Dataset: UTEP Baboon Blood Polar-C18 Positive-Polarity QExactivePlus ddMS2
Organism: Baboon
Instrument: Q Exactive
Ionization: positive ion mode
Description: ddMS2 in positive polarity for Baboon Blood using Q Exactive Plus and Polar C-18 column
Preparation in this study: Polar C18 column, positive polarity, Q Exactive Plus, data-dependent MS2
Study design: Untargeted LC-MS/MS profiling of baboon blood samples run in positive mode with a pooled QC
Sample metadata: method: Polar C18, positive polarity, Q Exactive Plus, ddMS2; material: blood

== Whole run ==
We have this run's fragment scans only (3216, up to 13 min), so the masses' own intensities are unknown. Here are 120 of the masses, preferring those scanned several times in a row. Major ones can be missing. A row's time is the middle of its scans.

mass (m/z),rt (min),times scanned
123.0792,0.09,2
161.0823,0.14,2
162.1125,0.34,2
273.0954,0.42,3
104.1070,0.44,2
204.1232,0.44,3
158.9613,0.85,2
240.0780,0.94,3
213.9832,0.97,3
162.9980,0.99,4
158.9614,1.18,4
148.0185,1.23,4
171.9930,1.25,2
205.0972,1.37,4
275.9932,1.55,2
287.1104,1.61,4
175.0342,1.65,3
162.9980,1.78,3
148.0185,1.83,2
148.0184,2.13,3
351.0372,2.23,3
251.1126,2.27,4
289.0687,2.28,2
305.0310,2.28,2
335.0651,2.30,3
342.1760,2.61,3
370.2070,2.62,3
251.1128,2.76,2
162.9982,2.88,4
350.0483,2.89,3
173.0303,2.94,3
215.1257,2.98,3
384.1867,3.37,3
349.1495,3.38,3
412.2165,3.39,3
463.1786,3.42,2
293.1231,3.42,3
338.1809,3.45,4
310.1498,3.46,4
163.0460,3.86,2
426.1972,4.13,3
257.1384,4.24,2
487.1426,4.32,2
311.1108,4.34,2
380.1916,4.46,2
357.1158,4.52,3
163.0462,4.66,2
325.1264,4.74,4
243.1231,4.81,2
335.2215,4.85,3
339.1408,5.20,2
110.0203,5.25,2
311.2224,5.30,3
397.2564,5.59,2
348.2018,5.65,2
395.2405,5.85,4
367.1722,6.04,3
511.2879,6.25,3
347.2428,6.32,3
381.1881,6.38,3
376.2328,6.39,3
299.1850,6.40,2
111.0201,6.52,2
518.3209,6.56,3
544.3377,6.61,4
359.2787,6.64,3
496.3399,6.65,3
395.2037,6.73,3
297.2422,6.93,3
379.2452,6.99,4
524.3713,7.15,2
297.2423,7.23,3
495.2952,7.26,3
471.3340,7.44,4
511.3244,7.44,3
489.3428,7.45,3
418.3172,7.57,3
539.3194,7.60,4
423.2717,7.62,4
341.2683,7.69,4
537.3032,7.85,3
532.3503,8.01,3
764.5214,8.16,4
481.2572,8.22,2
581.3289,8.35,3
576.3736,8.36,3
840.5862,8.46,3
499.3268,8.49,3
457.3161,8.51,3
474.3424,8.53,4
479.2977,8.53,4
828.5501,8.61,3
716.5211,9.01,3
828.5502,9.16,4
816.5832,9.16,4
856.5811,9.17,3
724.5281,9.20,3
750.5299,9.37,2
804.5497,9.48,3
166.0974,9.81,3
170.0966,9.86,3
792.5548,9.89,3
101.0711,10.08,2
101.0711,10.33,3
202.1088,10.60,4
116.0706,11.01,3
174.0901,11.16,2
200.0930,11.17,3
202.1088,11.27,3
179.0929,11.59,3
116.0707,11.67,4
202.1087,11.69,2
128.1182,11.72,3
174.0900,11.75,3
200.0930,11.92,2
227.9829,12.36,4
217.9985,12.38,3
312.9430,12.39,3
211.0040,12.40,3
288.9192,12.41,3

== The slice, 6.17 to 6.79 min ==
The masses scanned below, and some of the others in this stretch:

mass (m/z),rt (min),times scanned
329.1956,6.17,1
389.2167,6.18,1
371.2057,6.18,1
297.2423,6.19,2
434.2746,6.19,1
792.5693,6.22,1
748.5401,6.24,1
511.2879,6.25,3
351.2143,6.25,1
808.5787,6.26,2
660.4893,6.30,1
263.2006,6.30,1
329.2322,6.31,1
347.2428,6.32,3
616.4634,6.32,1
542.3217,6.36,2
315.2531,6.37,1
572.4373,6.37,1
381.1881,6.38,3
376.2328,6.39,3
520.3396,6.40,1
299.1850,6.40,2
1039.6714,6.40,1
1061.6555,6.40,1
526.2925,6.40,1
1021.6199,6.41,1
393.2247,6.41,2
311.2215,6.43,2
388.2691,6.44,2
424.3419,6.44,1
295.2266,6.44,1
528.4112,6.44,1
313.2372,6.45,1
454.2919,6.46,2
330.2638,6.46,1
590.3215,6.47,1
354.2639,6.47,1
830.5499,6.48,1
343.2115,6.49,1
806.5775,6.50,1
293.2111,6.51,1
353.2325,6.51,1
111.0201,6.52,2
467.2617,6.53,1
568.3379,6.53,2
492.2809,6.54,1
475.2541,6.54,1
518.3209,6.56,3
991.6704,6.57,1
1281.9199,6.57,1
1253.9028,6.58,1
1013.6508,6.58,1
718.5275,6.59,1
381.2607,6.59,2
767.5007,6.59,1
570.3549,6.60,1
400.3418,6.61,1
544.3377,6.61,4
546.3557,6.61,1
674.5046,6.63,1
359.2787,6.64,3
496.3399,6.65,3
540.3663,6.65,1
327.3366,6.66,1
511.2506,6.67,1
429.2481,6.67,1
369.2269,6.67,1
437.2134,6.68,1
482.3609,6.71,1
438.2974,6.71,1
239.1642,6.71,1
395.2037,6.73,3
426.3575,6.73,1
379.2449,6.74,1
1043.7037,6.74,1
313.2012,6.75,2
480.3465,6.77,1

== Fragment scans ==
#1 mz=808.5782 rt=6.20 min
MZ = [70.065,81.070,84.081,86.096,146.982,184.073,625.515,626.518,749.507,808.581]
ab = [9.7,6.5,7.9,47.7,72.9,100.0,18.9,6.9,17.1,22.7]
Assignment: Best ion formula, uncertain: C44H84NNaO8P+. Estimated probability 0.52.
Assigned peaks: 808.581: C44H84NNaO8P+ precursor | 749.507: C41H75NaO8P+ (C3H9N lost) | 146.982: C2H5NaO4P+ | 86.096: C5H12N+ | 84.081: C5H10N+ | 81.070: C6H9+ | 70.065: C4H8N+

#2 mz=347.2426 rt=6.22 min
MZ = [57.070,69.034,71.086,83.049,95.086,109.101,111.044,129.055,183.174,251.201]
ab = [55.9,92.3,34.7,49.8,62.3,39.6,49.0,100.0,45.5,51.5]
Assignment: Likely formula C18H34O6 ([M+H]+, ion C18H35O6+). Estimated probability 0.81.
Assigned peaks: 251.201: C16H27O2+ | 183.174: C12H23O+ | 129.055: C6H9O3+ | 111.044: C6H7O2+ | 109.101: C8H13+ | 95.086: C7H11+ | 83.049: C5H7O+ | 71.086: C5H11+ | 69.034: C4H5O+ | 57.070: C4H9+
Ranked candidates: Sorbitan monolaurate, CCCCCCCCCCCC(=O)OCC(O)C1OCC(O)C1O as [M+H]+: 43% | CCCCCCCCCCCC(=O)OC(CO)C1OCC(O)C1O as [M+H]+: 9% | CCCCCCCCCCCC(=O)OC(CO)C(O)C(O)C(O)CO as [M+H-H2O]+: 8% | (3,4,5-trihydroxyoxan-2-yl)methyl dodecanoate, CCCCCCCCCCCC(=O)OCC1OCC(O)C(O)C1O as [M+H]+: 5% | [(2R,3R,4R,5S)-2,3,4,5,6-pentahydroxyhexyl] dodecanoate, CCCCCCCCCCCC(=O)OCC(O)C(O)C(O)C(O)CO as [M+H-H2O]+: 5% | none of these: 30%

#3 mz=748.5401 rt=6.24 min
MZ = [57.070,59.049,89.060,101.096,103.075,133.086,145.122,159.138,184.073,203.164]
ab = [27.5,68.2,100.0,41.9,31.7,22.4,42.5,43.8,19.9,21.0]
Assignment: Likely formula C36H74O14 ([M+NH4]+, ion C36H78NO14+). Estimated probability 0.93. Class: Organooxygen compounds.
Assigned peaks: 203.164: C11H23O3+ | 159.138: C9H19O2+ | 145.122: C8H17O2+ | 133.086: C6H13O3+ | 103.075: C5H11O2+ | 101.096: C6H13O+ | 89.060: C4H9O2+ | 59.049: C3H7O+ | 57.070: C4H9+

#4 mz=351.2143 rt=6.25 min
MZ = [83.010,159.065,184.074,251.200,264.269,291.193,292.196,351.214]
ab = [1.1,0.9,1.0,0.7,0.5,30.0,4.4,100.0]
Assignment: Likely formula C18H32O5 ([M+Na]+, ion C18H32NaO5+). Estimated probability 0.97.
Assigned peaks: 351.214: C18H32NaO5+ precursor | 291.193: C16H28NaO3+ (C2H4O2 lost)

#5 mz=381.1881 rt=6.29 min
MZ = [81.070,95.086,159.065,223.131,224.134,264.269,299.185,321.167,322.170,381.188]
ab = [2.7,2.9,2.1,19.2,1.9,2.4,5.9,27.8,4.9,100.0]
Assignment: Likely formula C18H30O7 ([M+Na]+, ion C18H30NaO7+). Estimated probability 0.98.
Assigned peaks: 381.188: C18H30NaO7+ precursor | 321.167: C16H26NaO5+ (C2H4O2 lost) | 299.185: C16H27O5+ (C2H3NaO2 lost) | 223.131: C11H20NaO3+ | 159.065: C7H11O4+ | 95.086: C7H11+ | 81.070: C6H9+

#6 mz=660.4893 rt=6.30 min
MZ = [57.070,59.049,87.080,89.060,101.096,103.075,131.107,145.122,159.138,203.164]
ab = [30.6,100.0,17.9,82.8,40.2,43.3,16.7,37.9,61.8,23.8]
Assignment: Likely formula C32H66O12 ([M+NH4]+, ion C32H70NO12+). Estimated probability 0.98.
Assigned peaks: 203.164: C11H23O3+ | 159.138: C9H19O2+ | 145.122: C8H17O2+ | 131.107: C7H15O2+ | 103.075: C5H11O2+ | 101.096: C6H13O+ | 89.060: C4H9O2+ | 87.080: C5H11O+ | 59.049: C3H7O+ | 57.070: C4H9+

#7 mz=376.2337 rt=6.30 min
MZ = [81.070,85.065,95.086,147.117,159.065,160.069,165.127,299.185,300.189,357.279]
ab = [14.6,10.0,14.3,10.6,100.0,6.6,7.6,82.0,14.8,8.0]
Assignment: Appears at about the same time as scan 5, and together they fit one molecule, C18H30O7, as [M+Na]+ there and [M+NH4]+ here. The ion is then C18H34NO7+.
Assigned peaks: 299.185: C16H27O5+ (C2H7NO2 lost) | 165.127: C11H17O+ | 159.065: C7H11O4+ | 147.117: C11H15+ | 95.086: C7H11+ | 85.065: C5H9O+ | 81.070: C6H9+

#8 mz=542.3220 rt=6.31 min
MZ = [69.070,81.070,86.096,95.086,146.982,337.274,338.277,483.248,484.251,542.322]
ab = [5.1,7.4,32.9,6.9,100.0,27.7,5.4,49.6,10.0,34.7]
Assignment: Likely formula C26H50NO7P ([M+Na]+, ion C26H50NNaO7P+). Estimated probability 0.97.
Assigned peaks: 542.322: C26H50NNaO7P+ precursor | 483.248: C23H41NaO7P+ (C3H9N lost) | 337.274: C21H37O3+ | 146.982: C2H5NaO4P+ | 95.086: C7H11+ | 86.096: C5H12N+ | 81.070: C6H9+ | 69.070: C5H9+

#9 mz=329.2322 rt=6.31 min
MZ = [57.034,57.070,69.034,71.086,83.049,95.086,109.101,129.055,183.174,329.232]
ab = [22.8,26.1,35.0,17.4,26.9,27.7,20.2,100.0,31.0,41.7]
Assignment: Elutes with scan 2, and the two masses fit one molecule, C18H34O6, as [M+H]+ there and [M+H-H2O]+ here. So this ion is probably C18H33O5+.
Assigned peaks: 329.232: C18H33O5+ precursor | 183.174: C12H23O+ | 129.055: C6H9O3+ | 109.101: C8H13+ | 95.086: C7H11+ | 83.049: C5H7O+ | 71.086: C5H11+ | 69.034: C4H5O+ | 57.070: C4H9+ | 57.034: C3H5O+

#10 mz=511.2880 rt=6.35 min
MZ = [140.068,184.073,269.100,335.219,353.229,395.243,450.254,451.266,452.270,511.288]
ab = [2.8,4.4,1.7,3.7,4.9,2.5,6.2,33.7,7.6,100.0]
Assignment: Likely formula C25H44O9 ([M+Na]+, ion C25H44NaO9+). Estimated probability 0.99.
Assigned peaks: 511.288: C25H44NaO9+ precursor | 451.266: C23H40NaO7+ (C2H4O2 lost) | 395.243: C22H35O6+ | 353.229: C18H34NaO5+ | 335.219: C18H32NaO4+ | 269.100: C11H18NaO6+

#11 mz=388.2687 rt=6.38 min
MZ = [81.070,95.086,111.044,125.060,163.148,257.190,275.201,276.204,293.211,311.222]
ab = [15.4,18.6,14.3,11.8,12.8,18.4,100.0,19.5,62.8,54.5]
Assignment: Likely formula C20H34O6 ([M+NH4]+, ion C20H38NO6+). Estimated probability 0.96.
Assigned peaks: 311.222: C18H31O4+ (C2H7NO2 lost) | 293.211: C18H29O3+ | 275.201: C18H27O2+ | 257.190: C18H25O+ | 163.148: C12H19+ | 125.060: C7H9O2+ | 111.044: C6H7O2+ | 95.086: C7H11+ | 81.070: C6H9+

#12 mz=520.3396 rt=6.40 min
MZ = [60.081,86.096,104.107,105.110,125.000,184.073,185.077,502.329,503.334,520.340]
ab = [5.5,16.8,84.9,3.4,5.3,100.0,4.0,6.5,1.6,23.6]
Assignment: Appears at about the same time as scan 8, and the two masses fit one molecule, C26H50NO7P, as [M+Na]+ there and [M+H]+ here. Level 3: LPC 18:2 | C26H50NO7P | [M+H]+.
Assigned peaks: 520.340: C26H51NO7P+ precursor | 502.329: C26H49NO6P+ (H2O lost) | 184.073: C5H15NO4P+ | 125.000: C2H6O4P+ | 104.107: C5H14NO+ | 86.096: C5H12N+ | 60.081: C3H10N+

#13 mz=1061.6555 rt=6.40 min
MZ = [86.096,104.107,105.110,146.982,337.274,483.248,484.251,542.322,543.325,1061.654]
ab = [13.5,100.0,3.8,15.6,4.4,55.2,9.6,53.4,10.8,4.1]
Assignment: Elutes with scan 12, and the two masses fit one molecule, C26H50NO7P, as [M+H]+ there and [2M+Na]+ here. That would make the ion C52H100N2NaO14P2+.
Assigned peaks: 1061.654: C52H100N2NaO14P2+ precursor | 146.982: C2H5NaO4P+ | 104.107: C5H14NO+ | 86.096: C5H12N+

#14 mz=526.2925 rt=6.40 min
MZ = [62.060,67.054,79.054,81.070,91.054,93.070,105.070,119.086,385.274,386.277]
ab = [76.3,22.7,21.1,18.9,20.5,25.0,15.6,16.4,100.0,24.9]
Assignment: Lipid: LPE 22:6 (C27H44NO7P, [M+H]+).
Assigned peaks: 385.274: C25H37O3+ | 119.086: C9H11+ | 105.070: C8H9+ | 93.070: C7H9+ | 91.054: C7H7+ | 81.070: C6H9+ | 79.054: C6H7+ | 67.054: C5H7+ | 62.060: C2H8NO+

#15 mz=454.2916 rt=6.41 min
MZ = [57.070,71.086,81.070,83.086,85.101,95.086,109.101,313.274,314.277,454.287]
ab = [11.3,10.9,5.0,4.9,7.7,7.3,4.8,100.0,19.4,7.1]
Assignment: Lipid: LPE 16:0 (C21H44NO7P, [M+H]+). Branching and the place of the chain on the backbone are not determined.
Assigned peaks: 313.274: C19H37O3+ | 109.101: C8H13+ | 95.086: C7H11+ | 85.101: C6H13+ | 83.086: C6H11+ | 81.070: C6H9+ | 71.086: C5H11+ | 57.070: C4H9+

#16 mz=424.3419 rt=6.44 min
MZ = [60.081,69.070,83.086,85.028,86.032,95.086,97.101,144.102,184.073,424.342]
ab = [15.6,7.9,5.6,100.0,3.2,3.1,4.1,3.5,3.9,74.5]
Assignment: Composition C25H46NO4+; not identified further. Estimated probability 1.00.
Assigned peaks: 424.342: C25H46NO4+ precursor | 97.101: C7H13+ | 85.028: C4H5O2+ | 83.086: C6H11+ | 69.070: C5H9+ | 60.081: C3H10N+

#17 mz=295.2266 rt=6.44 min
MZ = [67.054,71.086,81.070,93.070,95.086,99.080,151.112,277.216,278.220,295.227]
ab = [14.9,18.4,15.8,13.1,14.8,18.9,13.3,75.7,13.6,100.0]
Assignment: Composition C18H31O3+; not identified further. Estimated probability 1.00.
Assigned peaks: 295.227: C18H31O3+ precursor | 277.216: C18H29O2+ (H2O lost) | 151.112: C10H15O+ | 99.080: C6H11O+ | 95.086: C7H11+ | 93.070: C7H9+ | 81.070: C6H9+ | 71.086: C5H11+ | 67.054: C5H7+

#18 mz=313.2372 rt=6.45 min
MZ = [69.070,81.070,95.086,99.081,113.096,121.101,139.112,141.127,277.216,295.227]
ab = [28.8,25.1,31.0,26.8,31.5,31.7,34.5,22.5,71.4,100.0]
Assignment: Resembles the [M+H-H2O]+ spectrum of FA 18:1;O2 (m/z 297.2424); the precursor differs by +O. That gives C18H33O4+. Most simply an extra oxygen (hydroxylated or oxidized form), position undetermined. The link is tentative.
Assigned peaks: 295.227: C18H31O3+ (H2O lost) | 277.216: C18H29O2+ (2 H2O lost) | 139.112: C9H15O+ | 121.101: C9H13+ | 113.096: C7H13O+ | 99.081: C6H11O+ | 95.086: C7H11+ | 81.070: C6H9+ | 69.070: C5H9+

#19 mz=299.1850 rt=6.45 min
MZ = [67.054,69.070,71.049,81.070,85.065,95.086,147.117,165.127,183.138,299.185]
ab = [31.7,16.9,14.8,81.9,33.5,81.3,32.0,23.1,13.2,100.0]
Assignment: Composition C16H27O5+; not identified further. Estimated probability 0.93.
Assigned peaks: 299.185: C16H27O5+ precursor | 183.138: C11H19O2+ | 165.127: C11H17O+ | 147.117: C11H15+ | 95.086: C7H11+ | 85.065: C5H9O+ | 81.070: C6H9+ | 71.049: C4H7O+ | 69.070: C5H9+ | 67.054: C5H7+

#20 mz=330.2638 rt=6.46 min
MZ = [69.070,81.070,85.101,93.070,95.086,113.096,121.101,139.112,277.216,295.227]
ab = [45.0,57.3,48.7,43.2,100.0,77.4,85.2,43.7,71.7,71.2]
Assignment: Composition C18H36NO4+; not identified further. Estimated probability 1.00.
Assigned peaks: 295.227: C18H31O3+ (H2O + NH3 lost) | 277.216: C18H29O2+ (2 H2O + NH3 lost) | 139.112: C9H15O+ | 121.101: C9H13+ | 113.096: C7H13O+ | 95.086: C7H11+ | 93.070: C7H9+ | 85.101: C6H13+ | 81.070: C6H9+ | 69.070: C5H9+

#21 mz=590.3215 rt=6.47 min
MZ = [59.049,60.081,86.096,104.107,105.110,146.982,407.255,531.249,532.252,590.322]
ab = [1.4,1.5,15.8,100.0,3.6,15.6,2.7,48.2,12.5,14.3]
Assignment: Tentatively the lipid LPC 22:6 (C30H50NO7P, [M+Na]+). Estimated probability 0.69.
Assigned peaks: 590.322: C30H50NNaO7P+ precursor | 531.249: C27H41NaO7P+ (C3H9N lost) | 146.982: C2H5NaO4P+ | 104.107: C5H14NO+ | 86.096: C5H12N+

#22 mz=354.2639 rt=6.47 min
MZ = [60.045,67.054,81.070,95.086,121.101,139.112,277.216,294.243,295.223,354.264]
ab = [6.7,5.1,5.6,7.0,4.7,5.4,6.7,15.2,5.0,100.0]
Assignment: Composition C20H36NO4+; not identified further. Estimated probability 0.97.
Assigned peaks: 354.264: C20H36NO4+ precursor | 294.243: C18H32NO2+ (C2H4O2 lost) | 277.216: C18H29O2+ (C2H7NO2 lost) | 139.112: C9H15O+ | 121.101: C9H13+ | 95.086: C7H11+ | 81.070: C6H9+ | 67.054: C5H7+ | 60.045: C2H6NO+

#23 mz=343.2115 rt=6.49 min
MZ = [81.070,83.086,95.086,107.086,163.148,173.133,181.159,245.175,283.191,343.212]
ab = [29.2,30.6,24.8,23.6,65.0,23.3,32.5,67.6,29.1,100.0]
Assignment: Best ion formula, uncertain: C18H31O6+. Estimated probability 0.54.
Assigned peaks: 343.212: C18H31O6+ precursor | 283.191: C16H27O4+ (C2H4O2 lost) | 245.175: C13H25O4+ (C5H6O2 lost) | 181.159: C12H21O+ | 173.133: C13H17+ | 163.148: C12H19+ | 107.086: C8H11+ | 95.086: C7H11+ | 83.086: C6H11+ | 81.070: C6H9+
Ranked candidates for C18H30O6 [M+H]+: bis(oxiran-2-ylmethyl) dodecanedioate, O=C(CCCCCCCCCCC(=O)OCC1CO1)OCC1CO1: 14% | none of these: 86%

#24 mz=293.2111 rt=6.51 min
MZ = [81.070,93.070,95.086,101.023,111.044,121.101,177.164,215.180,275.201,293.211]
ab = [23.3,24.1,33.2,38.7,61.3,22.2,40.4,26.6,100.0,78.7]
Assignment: Composition C18H29O3+; not identified further. Estimated probability 1.00.
Assigned peaks: 293.211: C18H29O3+ precursor | 275.201: C18H27O2+ (H2O lost) | 215.180: C16H23+ (C2H6O3 lost) | 177.164: C13H21+ | 121.101: C9H13+ | 111.044: C6H7O2+ | 101.023: C4H5O3+ | 95.086: C7H11+ | 93.070: C7H9+ | 81.070: C6H9+

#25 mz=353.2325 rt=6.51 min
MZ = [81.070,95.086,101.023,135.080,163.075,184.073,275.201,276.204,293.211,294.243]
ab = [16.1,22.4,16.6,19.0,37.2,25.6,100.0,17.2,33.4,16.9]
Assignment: Composition C20H33O5+; not identified further. Estimated probability 0.99.
Assigned peaks: 293.211: C18H29O3+ (C2H4O2 lost) | 275.201: C18H27O2+ (C2H6O3 lost) | 163.075: C10H11O2+ | 135.080: C9H11O+ | 101.023: C4H5O3+ | 95.086: C7H11+ | 81.070: C6H9+

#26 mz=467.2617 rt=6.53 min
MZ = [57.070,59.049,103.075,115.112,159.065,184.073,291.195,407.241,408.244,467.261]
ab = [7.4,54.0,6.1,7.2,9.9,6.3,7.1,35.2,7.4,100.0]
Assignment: Likely formula C23H40O8 ([M+Na]+, ion C23H40NaO8+). Estimated probability 0.99.
Assigned peaks: 467.261: C23H40NaO8+ precursor | 407.241: C21H36NaO6+ (C2H4O2 lost) | 291.195: C18H27O3+ | 159.065: C7H11O4+ | 115.112: C7H15O+ | 103.075: C5H11O2+ | 59.049: C3H7O+ | 57.070: C4H9+

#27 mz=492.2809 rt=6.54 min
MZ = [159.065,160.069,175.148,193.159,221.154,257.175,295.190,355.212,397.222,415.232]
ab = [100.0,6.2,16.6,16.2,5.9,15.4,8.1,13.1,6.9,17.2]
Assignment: Likely formula C23H38O10 ([M+NH4]+, ion C23H42NO10+). Estimated probability 0.99.
Assigned peaks: 415.232: C21H35O8+ (C2H7NO2 lost) | 397.222: C21H33O7+ | 355.212: C19H31O6+ | 295.190: C17H27O4+ | 257.175: C14H25O4+ | 221.154: C14H21O2+ | 193.159: C13H21O+ | 175.148: C13H19+ | 159.065: C7H11O4+

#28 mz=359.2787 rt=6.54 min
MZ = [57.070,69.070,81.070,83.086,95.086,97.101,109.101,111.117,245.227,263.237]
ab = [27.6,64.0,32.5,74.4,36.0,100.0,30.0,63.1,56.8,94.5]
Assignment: Likely formula C20H38O5 ([M+H]+, ion C20H39O5+). Estimated probability 0.99.
Assigned peaks: 263.237: C18H31O+ | 245.227: C18H29+ | 111.117: C8H15+ | 109.101: C8H13+ | 97.101: C7H13+ | 95.086: C7H11+ | 83.086: C6H11+ | 81.070: C6H9+ | 69.070: C5H9+ | 57.070: C4H9+

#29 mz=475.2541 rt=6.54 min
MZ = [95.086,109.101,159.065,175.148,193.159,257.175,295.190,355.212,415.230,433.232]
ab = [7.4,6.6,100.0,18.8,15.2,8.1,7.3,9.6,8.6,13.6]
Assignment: Appears at about the same time as scan 27, and the two masses fit one molecule, C23H38O10, as [M+NH4]+ there and [M+H]+ here. So this ion is probably C23H39O10+.
Assigned peaks: 355.212: C19H31O6+ | 295.190: C17H27O4+ | 257.175: C14H25O4+ | 193.159: C13H21O+ | 175.148: C13H19+ | 159.065: C7H11O4+ | 109.101: C8H13+ | 95.086: C7H11+

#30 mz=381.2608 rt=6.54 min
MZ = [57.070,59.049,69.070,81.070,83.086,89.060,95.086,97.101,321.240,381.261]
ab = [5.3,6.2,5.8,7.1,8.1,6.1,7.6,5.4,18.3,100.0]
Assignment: Elutes with scan 28, and the two masses fit one molecule, C20H38O5, as [M+H]+ there and [M+Na]+ here. The ion is then C20H38NaO5+.
Assigned peaks: 381.261: C20H38NaO5+ precursor | 321.240: C18H34NaO3+ (C2H4O2 lost) | 97.101: C7H13+ | 95.086: C7H11+ | 83.086: C6H11+ | 81.070: C6H9+ | 69.070: C5H9+ | 59.049: C3H7O+ | 57.070: C4H9+

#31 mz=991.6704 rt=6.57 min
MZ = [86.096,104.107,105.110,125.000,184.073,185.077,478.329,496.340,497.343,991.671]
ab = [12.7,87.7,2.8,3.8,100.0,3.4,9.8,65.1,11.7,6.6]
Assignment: Composition C48H101N2O14P2+; not identified further. Estimated probability 0.98.
Assigned peaks: 991.671: C48H101N2O14P2+ precursor | 496.340: C24H51NO7P+ | 478.329: C24H49NO6P+ | 184.073: C5H15NO4P+ | 104.107: C5H14NO+ | 86.096: C5H12N+

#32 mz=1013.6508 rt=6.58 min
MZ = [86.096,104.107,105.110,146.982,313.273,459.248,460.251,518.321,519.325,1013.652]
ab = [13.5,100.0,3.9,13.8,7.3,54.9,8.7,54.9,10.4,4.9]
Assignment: Composition C48H100N2NaO14P2+; not identified further. Estimated probability 0.99.
Assigned peaks: 1013.652: C48H100N2NaO14P2+ precursor | 518.321: C24H50NNaO7P+ | 146.982: C2H5NaO4P+ | 104.107: C5H14NO+ | 86.096: C5H12N+

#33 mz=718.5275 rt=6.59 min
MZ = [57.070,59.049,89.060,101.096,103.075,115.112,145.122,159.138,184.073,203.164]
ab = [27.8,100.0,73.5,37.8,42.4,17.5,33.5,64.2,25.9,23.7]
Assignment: Likely formula C35H72O13 ([M+NH4]+, ion C35H76NO13+). Estimated probability 0.95. Class: Organooxygen compounds.
Assigned peaks: 203.164: C11H23O3+ | 159.138: C9H19O2+ | 145.122: C8H17O2+ | 115.112: C7H15O+ | 103.075: C5H11O2+ | 101.096: C6H13O+ | 89.060: C4H9O2+ | 59.049: C3H7O+ | 57.070: C4H9+

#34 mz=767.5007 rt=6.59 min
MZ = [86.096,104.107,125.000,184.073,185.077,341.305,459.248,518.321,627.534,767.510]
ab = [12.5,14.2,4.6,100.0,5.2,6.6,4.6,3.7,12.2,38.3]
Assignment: Low-mass fragments fit 104.107 C5H14NO+, 86.096 C5H12N+. No formula scored well. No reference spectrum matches.

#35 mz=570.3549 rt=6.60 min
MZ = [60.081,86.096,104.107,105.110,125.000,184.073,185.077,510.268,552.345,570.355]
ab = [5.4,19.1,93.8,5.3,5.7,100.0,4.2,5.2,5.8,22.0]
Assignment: Likely formula C30H52NO7P ([M+H]+, ion C30H53NO7P+). Estimated probability 0.99. Class: Glycerophospholipids.
Assigned peaks: 570.355: C30H53NO7P+ precursor | 552.345: C30H51NO6P+ (H2O lost) | 184.073: C5H15NO4P+ | 125.000: C2H6O4P+ | 104.107: C5H14NO+ | 86.096: C5H12N+ | 60.081: C3H10N+

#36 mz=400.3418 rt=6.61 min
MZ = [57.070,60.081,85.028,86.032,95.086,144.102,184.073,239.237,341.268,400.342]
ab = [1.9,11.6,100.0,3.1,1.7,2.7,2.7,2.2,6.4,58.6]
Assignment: Composition C23H46NO4+; not identified further. Estimated probability 1.00.
Assigned peaks: 400.342: C23H46NO4+ precursor | 341.268: C20H37O4+ (C3H9N lost) | 85.028: C4H5O2+ | 60.081: C3H10N+

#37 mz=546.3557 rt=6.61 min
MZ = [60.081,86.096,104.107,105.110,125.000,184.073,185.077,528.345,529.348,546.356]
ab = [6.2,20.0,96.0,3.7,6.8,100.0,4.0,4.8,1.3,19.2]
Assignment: LPC 20:3, C28H52NO7P, [M+H]+; lysophosphatidylcholine by its class-specific fragments. Double-bond position and branching are not determined.
Assigned peaks: 546.356: C28H53NO7P+ precursor | 528.345: C28H51NO6P+ (H2O lost) | 184.073: C5H15NO4P+ | 125.000: C2H6O4P+ | 104.107: C5H14NO+ | 86.096: C5H12N+ | 60.081: C3H10N+

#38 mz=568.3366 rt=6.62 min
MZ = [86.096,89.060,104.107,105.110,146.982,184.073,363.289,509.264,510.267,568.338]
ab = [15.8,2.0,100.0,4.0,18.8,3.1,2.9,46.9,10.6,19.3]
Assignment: Elutes with scan 37, and together they fit one molecule, C28H52NO7P, as [M+H]+ there and [M+Na]+ here. So this ion is probably C28H52NNaO7P+.
Assigned peaks: 568.338: C28H52NNaO7P+ precursor | 509.264: C25H43NaO7P+ (C3H9N lost) | 146.982: C2H5NaO4P+ | 104.107: C5H14NO+ | 86.096: C5H12N+

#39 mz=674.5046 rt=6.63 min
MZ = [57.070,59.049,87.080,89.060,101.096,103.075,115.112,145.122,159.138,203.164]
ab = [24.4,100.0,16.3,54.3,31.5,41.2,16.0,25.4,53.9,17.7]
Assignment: Likely formula C33H68O12 ([M+NH4]+, ion C33H72NO12+). Estimated probability 0.92. Class: Organooxygen compounds.
Assigned peaks: 203.164: C11H23O3+ | 159.138: C9H19O2+ | 145.122: C8H17O2+ | 115.112: C7H15O+ | 103.075: C5H11O2+ | 101.096: C6H13O+ | 89.060: C4H9O2+ | 87.080: C5H11O+ | 59.049: C3H7O+ | 57.070: C4H9+

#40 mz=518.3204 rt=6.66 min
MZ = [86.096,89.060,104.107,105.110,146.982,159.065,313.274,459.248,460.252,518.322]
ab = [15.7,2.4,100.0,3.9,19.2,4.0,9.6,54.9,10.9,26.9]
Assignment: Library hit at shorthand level: LPC 16:0 | C24H50NO7P | [M+Na]+.
Assigned peaks: 518.322: C24H50NNaO7P+ precursor | 459.248: C21H41NaO7P+ (C3H9N lost) | 313.274: C19H37O3+ | 146.982: C2H5NaO4P+ | 104.107: C5H14NO+ | 86.096: C5H12N+

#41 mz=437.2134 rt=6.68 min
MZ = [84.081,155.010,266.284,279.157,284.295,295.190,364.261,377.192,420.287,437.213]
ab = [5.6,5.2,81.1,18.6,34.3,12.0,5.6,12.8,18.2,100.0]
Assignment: Losses from the precursor: C2H4O2 to 377.192. Low-mass fragments fit 84.081 C5H10N+. No formula scored well. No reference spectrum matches.

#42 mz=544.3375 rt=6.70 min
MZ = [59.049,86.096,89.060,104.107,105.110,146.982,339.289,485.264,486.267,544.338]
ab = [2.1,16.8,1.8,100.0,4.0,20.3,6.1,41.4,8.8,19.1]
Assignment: LPC 18:1, C26H52NO7P, [M+Na]+ (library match). Double-bond position and branching are not determined.
Assigned peaks: 544.338: C26H52NNaO7P+ precursor | 485.264: C23H43NaO7P+ (C3H9N lost) | 339.289: C21H39O3+ | 146.982: C2H5NaO4P+ | 104.107: C5H14NO+ | 86.096: C5H12N+

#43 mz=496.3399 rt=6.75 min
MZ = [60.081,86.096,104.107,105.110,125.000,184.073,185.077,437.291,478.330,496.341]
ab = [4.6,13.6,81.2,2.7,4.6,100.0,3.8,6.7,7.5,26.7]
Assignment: lysophosphatidylcholine; LPC 16:0; C24H50NO7P; [M+H]+. The spectrum gives chain length, not branching or attachment site.
Assigned peaks: 496.341: C24H51NO7P+ precursor | 478.330: C24H49NO6P+ (H2O lost) | 184.073: C5H15NO4P+ | 125.000: C2H6O4P+ | 104.107: C5H14NO+ | 86.096: C5H12N+ | 60.081: C3H10N+

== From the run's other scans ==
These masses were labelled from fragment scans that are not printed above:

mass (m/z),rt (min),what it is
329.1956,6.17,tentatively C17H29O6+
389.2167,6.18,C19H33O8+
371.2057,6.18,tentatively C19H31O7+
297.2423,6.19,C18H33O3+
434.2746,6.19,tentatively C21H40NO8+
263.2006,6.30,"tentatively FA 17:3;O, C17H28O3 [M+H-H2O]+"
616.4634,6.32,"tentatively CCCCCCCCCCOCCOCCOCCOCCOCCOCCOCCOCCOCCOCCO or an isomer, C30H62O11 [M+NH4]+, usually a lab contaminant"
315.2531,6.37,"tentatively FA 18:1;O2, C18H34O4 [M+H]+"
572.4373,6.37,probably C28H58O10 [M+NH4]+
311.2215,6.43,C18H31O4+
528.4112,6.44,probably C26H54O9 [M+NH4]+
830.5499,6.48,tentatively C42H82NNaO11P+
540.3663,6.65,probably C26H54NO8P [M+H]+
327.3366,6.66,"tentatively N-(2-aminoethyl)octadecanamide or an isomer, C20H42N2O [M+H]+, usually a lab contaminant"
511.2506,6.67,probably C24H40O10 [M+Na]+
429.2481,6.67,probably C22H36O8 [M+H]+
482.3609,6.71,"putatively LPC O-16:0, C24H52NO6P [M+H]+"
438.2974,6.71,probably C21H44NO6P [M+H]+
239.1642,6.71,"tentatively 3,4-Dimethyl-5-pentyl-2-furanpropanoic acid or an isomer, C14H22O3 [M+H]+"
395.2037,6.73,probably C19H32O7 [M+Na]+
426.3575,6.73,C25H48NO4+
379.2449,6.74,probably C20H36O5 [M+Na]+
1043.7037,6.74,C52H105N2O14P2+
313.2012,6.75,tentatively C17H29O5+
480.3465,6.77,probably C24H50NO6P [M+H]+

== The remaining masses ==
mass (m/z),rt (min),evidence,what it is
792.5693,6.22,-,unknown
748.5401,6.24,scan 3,probably C36H74O14 [M+NH4]+
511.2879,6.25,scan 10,probably C25H44O9 [M+Na]+
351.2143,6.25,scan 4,probably C18H32O5 [M+Na]+
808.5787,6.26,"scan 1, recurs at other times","tentatively C44H84NNaO8P+ (perhaps background, or a peak's tail)"
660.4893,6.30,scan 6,probably C32H66O12 [M+NH4]+
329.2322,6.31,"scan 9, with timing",probably [M+H-H2O]+ of the molecule that gives 347.2428 (C18H34O6)
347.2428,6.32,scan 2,probably C18H34O6 [M+H]+
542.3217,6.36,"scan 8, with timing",probably [M+Na]+ of the molecule that gives 520.3396 (LPC 18:2)
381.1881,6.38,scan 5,probably C18H30O7 [M+Na]+
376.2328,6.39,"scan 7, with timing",probably [M+NH4]+ of the molecule that gives 381.1881 (C18H30O7)
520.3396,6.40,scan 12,"LPC 18:2, C26H50NO7P [M+H]+"
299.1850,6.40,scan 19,C16H27O5+
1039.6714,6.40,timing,probably [2M+H]+ of the molecule that gives 520.3396 (LPC 18:2)
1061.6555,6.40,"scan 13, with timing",probably [2M+Na]+ of the molecule that gives 520.3396 (LPC 18:2)
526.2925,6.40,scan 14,"LPE 22:6, C27H44NO7P [M+H]+"
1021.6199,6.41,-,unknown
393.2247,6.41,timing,probably [M+Na]+ of the molecule that gives 388.2691 (C20H34O6)
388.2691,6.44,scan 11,probably C20H34O6 [M+NH4]+
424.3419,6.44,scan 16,C25H46NO4+
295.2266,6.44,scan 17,C18H31O3+
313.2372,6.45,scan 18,C18H33O4+
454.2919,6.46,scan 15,"LPE 16:0, C21H44NO7P [M+H]+"
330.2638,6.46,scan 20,C18H36NO4+
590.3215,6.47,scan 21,"tentatively LPC 22:6, C30H50NO7P [M+Na]+"
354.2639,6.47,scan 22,C20H36NO4+
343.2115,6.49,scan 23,tentatively C18H31O6+
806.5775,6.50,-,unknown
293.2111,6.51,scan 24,C18H29O3+
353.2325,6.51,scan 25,C20H33O5+
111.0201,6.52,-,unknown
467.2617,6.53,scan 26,probably C23H40O8 [M+Na]+
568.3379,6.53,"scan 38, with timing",probably [M+Na]+ of the molecule that gives 546.3557 (LPC 20:3)
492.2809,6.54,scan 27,probably C23H38O10 [M+NH4]+
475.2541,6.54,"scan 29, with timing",probably [M+H]+ of the molecule that gives 492.2809 (C23H38O10)
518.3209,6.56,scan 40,"putatively LPC 16:0, C24H50NO7P [M+Na]+"
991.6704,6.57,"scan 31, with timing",probably [2M+H]+ of the molecule that gives 496.3399 (LPC 16:0)
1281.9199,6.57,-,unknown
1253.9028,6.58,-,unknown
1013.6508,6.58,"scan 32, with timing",probably [2M+Na]+ of the molecule that gives 496.3399 (LPC 16:0)
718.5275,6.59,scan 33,probably C35H72O13 [M+NH4]+
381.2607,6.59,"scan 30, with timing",probably [M+Na]+ of the molecule that gives 359.2787 (C20H38O5)
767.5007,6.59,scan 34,unknown
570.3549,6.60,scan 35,probably C30H52NO7P [M+H]+
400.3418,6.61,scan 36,C23H46NO4+
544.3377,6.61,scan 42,"putatively LPC 18:1, C26H52NO7P [M+Na]+"
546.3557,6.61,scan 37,"LPC 20:3, C28H52NO7P [M+H]+"
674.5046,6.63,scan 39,probably C33H68O12 [M+NH4]+
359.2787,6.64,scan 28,probably C20H38O5 [M+H]+
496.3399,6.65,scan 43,"LPC 16:0, C24H50NO7P [M+H]+"
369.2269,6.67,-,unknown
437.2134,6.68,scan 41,unknown

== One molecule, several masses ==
- At 6.32 min, 2 masses probably come from one molecule, C18H34O6: 347.2428 [M+H]+ and 329.2322 [M+H-H2O]+.
- At 6.38 min, 2 masses probably come from one molecule, C18H30O7: 381.1881 [M+Na]+ and 376.2328 [M+NH4]+.
- At 6.40 min, 4 masses probably come from one molecule, LPC 18:2 (C26H50NO7P): 520.3396 [M+H]+, 542.3217 [M+Na]+, 1039.6714 [2M+H]+ and 1061.6555 [2M+Na]+.
- At 6.44 min, 2 masses probably come from one molecule, C20H34O6: 388.2691 [M+NH4]+ and 393.2247 [M+Na]+.
- At 6.54 min, 2 masses probably come from one molecule, C23H38O10: 492.2809 [M+NH4]+ and 475.2541 [M+H]+.
- At 6.61 min, 2 masses probably come from one molecule, LPC 20:3 (C28H52NO7P): 546.3557 [M+H]+ and 568.3379 [M+Na]+.
- At 6.64 min, 2 masses probably come from one molecule, C20H38O5: 359.2787 [M+H]+ and 381.2607 [M+Na]+.
- At 6.65 min, 3 masses probably come from one molecule, LPC 16:0 (C24H50NO7P): 496.3399 [M+H]+, 991.6704 [2M+H]+ and 1013.6508 [2M+Na]+.